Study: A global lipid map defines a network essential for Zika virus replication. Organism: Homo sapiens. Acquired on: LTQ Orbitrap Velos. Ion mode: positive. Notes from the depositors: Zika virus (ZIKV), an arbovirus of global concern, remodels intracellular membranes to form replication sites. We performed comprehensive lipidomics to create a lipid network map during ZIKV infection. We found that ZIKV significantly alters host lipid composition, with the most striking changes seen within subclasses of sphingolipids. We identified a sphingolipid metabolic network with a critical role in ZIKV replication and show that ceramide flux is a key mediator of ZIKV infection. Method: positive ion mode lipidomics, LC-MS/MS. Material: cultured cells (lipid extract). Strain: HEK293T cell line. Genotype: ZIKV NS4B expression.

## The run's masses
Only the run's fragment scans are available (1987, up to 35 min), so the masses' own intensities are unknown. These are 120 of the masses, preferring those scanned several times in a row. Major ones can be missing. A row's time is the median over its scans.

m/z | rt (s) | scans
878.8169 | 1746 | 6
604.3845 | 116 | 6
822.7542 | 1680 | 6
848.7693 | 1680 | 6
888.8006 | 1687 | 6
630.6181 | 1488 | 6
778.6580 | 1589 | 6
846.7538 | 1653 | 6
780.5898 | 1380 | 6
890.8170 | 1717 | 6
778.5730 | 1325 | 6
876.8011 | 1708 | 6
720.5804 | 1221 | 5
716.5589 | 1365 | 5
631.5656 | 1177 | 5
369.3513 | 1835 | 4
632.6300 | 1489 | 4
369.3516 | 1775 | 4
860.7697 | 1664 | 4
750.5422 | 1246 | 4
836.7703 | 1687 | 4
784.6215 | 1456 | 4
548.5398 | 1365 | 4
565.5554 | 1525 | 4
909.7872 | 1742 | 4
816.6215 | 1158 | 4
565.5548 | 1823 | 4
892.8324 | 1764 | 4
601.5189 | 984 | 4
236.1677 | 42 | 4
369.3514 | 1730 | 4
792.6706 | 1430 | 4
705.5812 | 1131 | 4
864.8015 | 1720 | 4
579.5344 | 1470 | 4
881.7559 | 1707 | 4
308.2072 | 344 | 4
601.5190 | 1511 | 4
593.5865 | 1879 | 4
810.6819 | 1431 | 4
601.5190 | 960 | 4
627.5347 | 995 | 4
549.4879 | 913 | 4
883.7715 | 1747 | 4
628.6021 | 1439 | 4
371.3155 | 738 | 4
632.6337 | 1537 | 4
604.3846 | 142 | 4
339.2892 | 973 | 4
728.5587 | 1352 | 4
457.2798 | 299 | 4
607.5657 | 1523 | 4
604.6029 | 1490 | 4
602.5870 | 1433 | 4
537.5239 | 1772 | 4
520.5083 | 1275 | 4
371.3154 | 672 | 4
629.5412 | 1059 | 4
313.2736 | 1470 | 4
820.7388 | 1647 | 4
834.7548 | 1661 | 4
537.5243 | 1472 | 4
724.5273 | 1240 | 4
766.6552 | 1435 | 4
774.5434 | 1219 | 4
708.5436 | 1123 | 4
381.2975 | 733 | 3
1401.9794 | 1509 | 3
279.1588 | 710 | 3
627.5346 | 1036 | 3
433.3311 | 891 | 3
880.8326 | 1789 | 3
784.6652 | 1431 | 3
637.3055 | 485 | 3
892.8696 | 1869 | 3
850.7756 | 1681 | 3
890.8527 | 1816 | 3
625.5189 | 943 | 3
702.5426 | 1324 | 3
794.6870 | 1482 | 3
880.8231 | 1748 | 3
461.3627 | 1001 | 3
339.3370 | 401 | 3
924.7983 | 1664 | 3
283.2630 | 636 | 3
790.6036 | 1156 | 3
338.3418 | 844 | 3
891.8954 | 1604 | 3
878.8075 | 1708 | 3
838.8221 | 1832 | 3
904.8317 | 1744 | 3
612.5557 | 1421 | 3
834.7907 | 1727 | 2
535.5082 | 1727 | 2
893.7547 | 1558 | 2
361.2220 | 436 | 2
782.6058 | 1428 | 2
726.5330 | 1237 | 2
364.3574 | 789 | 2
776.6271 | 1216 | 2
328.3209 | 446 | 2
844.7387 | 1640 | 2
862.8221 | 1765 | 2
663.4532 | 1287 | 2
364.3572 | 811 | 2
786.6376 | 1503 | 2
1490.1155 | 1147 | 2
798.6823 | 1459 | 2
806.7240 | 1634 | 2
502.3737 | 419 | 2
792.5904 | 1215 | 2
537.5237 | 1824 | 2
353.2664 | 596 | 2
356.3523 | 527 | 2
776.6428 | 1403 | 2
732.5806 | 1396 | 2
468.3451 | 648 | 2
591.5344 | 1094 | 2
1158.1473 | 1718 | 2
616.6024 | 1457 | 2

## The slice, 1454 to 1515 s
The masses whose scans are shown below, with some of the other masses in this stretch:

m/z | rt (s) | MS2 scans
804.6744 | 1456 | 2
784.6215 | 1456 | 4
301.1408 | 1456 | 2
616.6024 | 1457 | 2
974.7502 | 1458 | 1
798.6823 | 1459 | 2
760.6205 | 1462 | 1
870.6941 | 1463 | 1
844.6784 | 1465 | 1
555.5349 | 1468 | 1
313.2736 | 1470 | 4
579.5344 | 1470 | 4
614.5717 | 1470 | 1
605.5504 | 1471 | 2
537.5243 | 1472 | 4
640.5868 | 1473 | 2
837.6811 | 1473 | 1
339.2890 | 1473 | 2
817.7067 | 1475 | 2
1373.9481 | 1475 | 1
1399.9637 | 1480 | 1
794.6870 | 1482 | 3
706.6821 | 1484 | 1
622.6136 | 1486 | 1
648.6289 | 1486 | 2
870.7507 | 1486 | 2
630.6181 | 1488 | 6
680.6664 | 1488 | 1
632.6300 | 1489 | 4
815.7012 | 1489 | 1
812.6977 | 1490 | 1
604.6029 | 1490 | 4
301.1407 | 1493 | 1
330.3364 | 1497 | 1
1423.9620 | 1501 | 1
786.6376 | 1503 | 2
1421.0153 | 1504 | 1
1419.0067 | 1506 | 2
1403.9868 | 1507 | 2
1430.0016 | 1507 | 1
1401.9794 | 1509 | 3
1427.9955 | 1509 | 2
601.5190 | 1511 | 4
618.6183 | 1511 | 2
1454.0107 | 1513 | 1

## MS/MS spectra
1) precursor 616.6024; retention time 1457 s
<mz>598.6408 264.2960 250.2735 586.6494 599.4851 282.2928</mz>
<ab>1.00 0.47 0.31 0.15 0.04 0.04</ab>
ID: The ion is C41H78NO2+. This scan alone may not settle the call. Some main peaks are unassigned, so the spectrum may be mixed.

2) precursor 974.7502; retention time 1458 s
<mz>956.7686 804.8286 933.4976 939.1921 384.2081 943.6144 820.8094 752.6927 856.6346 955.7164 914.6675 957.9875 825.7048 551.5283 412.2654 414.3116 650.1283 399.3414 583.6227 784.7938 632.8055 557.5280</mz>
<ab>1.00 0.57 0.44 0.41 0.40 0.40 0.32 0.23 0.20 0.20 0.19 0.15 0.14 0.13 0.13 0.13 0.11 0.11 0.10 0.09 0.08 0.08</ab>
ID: Tentative composition C54H104NO13+. This scan alone may not settle the call.

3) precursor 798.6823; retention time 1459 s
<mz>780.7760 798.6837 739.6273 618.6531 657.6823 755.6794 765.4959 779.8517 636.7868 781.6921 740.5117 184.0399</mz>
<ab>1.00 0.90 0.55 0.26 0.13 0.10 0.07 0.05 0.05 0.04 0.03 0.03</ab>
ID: Tentative composition C47H92NO8+. This scan alone may not settle the call.

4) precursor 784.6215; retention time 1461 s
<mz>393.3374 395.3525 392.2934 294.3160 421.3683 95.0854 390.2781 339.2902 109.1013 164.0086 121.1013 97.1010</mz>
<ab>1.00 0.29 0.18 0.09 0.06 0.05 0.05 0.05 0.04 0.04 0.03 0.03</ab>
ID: Ion C45H87NO7P+, likely [M+H]+ of C45H86NO7P; structure open. Class: Glycerophospholipids.
Fragment ions:
  m/z 95.0854 C7H11+
  m/z 294.3160 C20H40N+
  m/z 339.2902 C21H39O3+
  m/z 390.2781 C20H41NO4P+
  m/z 392.2934 C20H43NO4P+
  m/z 393.3374 C25H45O3+
  m/z 395.3525 C25H47O3+
  m/z 421.3683 C27H49O3+

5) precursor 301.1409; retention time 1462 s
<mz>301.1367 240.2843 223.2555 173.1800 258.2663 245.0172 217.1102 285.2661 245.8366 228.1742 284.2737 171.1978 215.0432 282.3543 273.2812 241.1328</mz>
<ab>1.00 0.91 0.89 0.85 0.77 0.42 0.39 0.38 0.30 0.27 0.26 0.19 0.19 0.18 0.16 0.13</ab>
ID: The ion is C16H22NaO4+. Another ion of the same compound would help confirm this.

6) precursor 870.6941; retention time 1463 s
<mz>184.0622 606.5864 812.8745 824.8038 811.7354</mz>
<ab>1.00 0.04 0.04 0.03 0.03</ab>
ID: Tentative composition C50H97NO8P+.

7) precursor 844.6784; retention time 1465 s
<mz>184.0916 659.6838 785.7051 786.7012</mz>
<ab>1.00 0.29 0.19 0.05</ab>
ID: Tentative composition C48H95NO8P+. Some main peaks are unassigned, so the spectrum may be mixed.

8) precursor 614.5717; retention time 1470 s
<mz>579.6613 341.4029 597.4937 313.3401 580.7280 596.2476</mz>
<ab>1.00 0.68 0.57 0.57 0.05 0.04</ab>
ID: Tentative composition C37H76NO5+. This scan alone may not settle the call.

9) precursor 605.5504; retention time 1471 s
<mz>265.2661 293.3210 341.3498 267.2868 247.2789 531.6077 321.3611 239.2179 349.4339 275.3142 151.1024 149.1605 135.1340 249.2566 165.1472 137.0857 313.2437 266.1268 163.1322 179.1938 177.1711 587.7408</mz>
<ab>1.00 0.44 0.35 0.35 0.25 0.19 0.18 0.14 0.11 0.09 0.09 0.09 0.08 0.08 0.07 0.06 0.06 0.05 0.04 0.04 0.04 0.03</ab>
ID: Tentative composition C39H73O4+. This scan alone may not settle the call.

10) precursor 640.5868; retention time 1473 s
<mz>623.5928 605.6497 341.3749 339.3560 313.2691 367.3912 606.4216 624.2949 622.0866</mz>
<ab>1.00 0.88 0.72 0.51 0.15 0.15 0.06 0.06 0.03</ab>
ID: Tentative composition C39H78NO5+. Some main peaks are unassigned, so the spectrum may be mixed.

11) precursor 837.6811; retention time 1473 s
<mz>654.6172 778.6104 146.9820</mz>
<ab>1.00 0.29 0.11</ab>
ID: Likely the lipid SM 42:1;O2 (C47H95N2O6P, [M+Na]+).
Fragment ions:
  m/z 146.9820 C2H5NaO4P+
  m/z 778.6104 C44H86NNaO6P+

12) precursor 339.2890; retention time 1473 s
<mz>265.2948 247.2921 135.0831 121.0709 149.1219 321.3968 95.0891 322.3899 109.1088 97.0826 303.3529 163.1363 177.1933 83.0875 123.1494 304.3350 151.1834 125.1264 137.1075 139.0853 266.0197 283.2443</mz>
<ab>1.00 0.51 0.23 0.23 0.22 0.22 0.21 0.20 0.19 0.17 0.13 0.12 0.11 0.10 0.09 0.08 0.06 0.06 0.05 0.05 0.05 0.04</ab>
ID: The ion is C21H39O3+. This scan alone may not settle the call. Some main peaks are unassigned, so the spectrum may be mixed.

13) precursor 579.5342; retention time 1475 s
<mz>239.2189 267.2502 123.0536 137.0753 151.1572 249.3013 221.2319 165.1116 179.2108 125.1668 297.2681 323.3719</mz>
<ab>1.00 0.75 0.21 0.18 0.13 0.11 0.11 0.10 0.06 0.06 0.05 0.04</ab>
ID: The ion is C37H71O4+. This scan alone may not settle the call.

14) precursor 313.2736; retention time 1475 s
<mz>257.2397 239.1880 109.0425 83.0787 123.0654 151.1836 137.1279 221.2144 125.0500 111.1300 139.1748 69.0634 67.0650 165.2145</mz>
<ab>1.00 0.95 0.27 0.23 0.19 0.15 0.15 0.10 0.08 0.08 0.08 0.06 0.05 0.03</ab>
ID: The ion is C19H37O3+. This scan alone may not settle the call. Some main peaks are unassigned, so the spectrum may be mixed.

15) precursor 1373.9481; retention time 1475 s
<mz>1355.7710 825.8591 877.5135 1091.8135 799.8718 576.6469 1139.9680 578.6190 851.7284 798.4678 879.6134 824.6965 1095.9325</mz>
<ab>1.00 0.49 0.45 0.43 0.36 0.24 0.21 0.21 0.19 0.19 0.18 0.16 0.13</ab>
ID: Tentative composition C75H139O17P2+. Another ion of the same compound would help confirm this.

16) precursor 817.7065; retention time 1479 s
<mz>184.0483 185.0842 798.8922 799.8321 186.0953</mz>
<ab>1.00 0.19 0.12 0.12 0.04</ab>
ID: Tentative composition C47H96N2O6P+. The selected precursor is its M+2 isotope peak.

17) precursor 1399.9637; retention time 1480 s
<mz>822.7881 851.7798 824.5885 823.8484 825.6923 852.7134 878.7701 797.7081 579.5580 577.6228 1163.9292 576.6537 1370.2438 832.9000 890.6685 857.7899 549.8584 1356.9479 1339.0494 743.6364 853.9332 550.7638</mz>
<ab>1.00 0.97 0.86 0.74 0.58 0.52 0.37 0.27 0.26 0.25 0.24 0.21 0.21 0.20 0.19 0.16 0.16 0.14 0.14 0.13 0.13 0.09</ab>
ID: Tentative composition C77H141O17P2+. Another ion of the same compound would help confirm this. Some main peaks are unassigned, so the spectrum may be mixed.

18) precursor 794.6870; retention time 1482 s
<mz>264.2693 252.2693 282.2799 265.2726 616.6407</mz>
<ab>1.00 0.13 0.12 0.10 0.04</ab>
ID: Ion C48H92NO7+, likely [M+H-H2O]+ of C48H93NO8; structure open. Class: Sphingolipids.
Fragment ions:
  m/z 252.2693 C17H34N+
  m/z 264.2693 C18H34N+
  m/z 282.2799 C18H36NO+
  m/z 616.6407 C42H82NO+

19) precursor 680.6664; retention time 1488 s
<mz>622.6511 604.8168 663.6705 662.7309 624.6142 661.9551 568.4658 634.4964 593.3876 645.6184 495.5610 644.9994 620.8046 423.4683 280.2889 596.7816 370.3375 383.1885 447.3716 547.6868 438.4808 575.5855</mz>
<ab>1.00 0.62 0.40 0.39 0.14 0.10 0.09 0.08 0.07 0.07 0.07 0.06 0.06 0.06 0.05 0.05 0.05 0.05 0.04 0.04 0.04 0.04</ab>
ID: Reads as inorganic or metal-containing ion.

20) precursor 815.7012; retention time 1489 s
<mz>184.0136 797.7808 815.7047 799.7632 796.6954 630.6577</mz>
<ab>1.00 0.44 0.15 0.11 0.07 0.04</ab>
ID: The ion is C47H96N2O6P+. This scan alone may not settle the call.

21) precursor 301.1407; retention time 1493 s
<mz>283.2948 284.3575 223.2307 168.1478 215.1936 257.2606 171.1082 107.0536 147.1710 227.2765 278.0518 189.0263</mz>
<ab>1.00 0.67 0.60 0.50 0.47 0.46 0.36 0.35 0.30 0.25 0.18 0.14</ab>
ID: The ion is C16H22NaO4+. Another ion of the same compound would help confirm this.

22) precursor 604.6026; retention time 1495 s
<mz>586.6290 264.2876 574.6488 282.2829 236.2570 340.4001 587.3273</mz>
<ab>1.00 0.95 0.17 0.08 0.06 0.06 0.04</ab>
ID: The ion is C40H78NO2+. This scan alone may not settle the call. Some main peaks are unassigned, so the spectrum may be mixed.

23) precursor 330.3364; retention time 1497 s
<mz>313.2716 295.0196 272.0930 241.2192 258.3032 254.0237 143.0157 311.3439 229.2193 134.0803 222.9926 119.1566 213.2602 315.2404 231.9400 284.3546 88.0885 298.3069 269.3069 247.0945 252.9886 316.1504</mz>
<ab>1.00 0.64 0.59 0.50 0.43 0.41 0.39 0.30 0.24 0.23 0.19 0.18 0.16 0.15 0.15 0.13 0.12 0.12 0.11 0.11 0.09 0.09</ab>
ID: Tentative composition C20H44NO2+. Some main peaks are unassigned, so the spectrum may be mixed.

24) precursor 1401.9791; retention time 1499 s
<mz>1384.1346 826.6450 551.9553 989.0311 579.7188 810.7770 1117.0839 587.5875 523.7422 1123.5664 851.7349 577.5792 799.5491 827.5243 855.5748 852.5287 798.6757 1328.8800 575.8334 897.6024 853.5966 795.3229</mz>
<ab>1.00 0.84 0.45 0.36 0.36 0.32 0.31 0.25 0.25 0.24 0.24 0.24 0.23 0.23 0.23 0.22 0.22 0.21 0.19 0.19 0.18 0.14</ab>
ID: Tentative composition C77H143O17P2+. Another ion of the same compound would help confirm this.

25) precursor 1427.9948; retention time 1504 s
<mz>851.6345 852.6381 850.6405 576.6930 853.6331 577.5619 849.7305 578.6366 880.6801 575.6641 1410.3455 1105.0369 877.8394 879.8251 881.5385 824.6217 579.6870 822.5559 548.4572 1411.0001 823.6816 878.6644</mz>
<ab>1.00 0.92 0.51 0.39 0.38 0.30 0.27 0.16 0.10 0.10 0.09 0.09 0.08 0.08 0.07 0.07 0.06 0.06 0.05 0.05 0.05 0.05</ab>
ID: Tentative composition C79H145O17P2+. Another ion of the same compound would help confirm this. Some main peaks are unassigned, so the spectrum may be mixed.

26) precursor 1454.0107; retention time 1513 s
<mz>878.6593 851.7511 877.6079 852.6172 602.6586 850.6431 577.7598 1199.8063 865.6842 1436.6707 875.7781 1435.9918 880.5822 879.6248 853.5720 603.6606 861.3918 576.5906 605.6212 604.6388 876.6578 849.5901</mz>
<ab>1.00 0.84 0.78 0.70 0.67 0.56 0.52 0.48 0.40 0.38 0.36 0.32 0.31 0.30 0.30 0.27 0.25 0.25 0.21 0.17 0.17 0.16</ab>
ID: Tentative composition C81H147O17P2+. Another ion of the same compound would help confirm this. Some main peaks are unassigned, so the spectrum may be mixed.

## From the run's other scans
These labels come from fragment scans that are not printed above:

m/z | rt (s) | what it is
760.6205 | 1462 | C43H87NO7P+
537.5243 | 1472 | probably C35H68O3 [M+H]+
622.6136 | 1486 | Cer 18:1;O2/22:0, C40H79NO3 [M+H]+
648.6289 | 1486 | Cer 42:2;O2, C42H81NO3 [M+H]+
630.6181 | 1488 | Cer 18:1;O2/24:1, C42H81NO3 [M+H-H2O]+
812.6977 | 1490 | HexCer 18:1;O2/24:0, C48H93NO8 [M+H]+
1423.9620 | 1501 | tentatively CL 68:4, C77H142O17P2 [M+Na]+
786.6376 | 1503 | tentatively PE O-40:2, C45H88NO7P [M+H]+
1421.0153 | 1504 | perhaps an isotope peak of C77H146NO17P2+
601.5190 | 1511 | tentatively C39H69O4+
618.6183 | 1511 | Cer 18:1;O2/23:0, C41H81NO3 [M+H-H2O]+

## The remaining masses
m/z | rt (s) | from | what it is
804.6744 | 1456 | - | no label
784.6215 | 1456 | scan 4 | probably C45H86NO7P [M+H]+
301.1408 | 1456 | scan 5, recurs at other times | probably C16H22NaO4+ (perhaps background, or a peak's tail)
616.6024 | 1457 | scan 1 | probably C41H78NO2+ (the spectrum may be mixed)
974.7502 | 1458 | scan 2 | tentatively C54H104NO13+
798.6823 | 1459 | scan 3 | tentatively C47H92NO8+
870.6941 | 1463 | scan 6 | tentatively C50H97NO8P+
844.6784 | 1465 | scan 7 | tentatively C48H95NO8P+ (the spectrum may be mixed)
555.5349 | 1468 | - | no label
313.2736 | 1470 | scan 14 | probably C19H37O3+ (the spectrum may be mixed)
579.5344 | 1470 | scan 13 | probably C37H71O4+
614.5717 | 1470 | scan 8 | tentatively C37H76NO5+
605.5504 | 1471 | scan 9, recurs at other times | tentatively C39H73O4+ (perhaps background, or a peak's tail)
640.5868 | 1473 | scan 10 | tentatively C39H78NO5+ (the spectrum may be mixed)
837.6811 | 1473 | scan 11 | likely SM 42:1;O2, C47H95N2O6P [M+Na]+
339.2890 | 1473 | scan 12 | probably C21H39O3+ (the spectrum may be mixed)
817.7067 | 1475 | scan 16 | perhaps an isotope peak of C47H96N2O6P+
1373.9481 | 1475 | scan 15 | tentatively C75H139O17P2+
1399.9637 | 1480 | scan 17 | tentatively C77H141O17P2+ (the spectrum may be mixed)
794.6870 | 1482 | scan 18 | probably C48H93NO8 [M+H-H2O]+
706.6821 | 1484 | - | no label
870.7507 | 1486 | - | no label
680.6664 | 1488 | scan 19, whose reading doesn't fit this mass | no label
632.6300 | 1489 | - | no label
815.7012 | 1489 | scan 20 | probably C47H96N2O6P+
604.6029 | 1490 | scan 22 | probably C40H78NO2+ (the spectrum may be mixed)
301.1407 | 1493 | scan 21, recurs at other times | probably C16H22NaO4+ (perhaps background, or a peak's tail)
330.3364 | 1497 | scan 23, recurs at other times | tentatively C20H44NO2+ (the spectrum may be mixed) (perhaps background, or a peak's tail)
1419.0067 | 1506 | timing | probably [M+NH4]+ of the molecule that gives 1423.9620 (tentatively CL 68:4)
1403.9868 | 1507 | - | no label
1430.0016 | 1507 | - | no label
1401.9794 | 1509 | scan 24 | tentatively C77H143O17P2+
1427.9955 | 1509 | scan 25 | tentatively C79H145O17P2+ (the spectrum may be mixed)
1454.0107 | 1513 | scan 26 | tentatively C81H147O17P2+ (the spectrum may be mixed)

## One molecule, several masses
- At 1501 s, 2 masses probably come from one molecule, tentatively CL 68:4 (C77H142O17P2): 1423.9620 [M+Na]+ and 1419.0067 [M+NH4]+.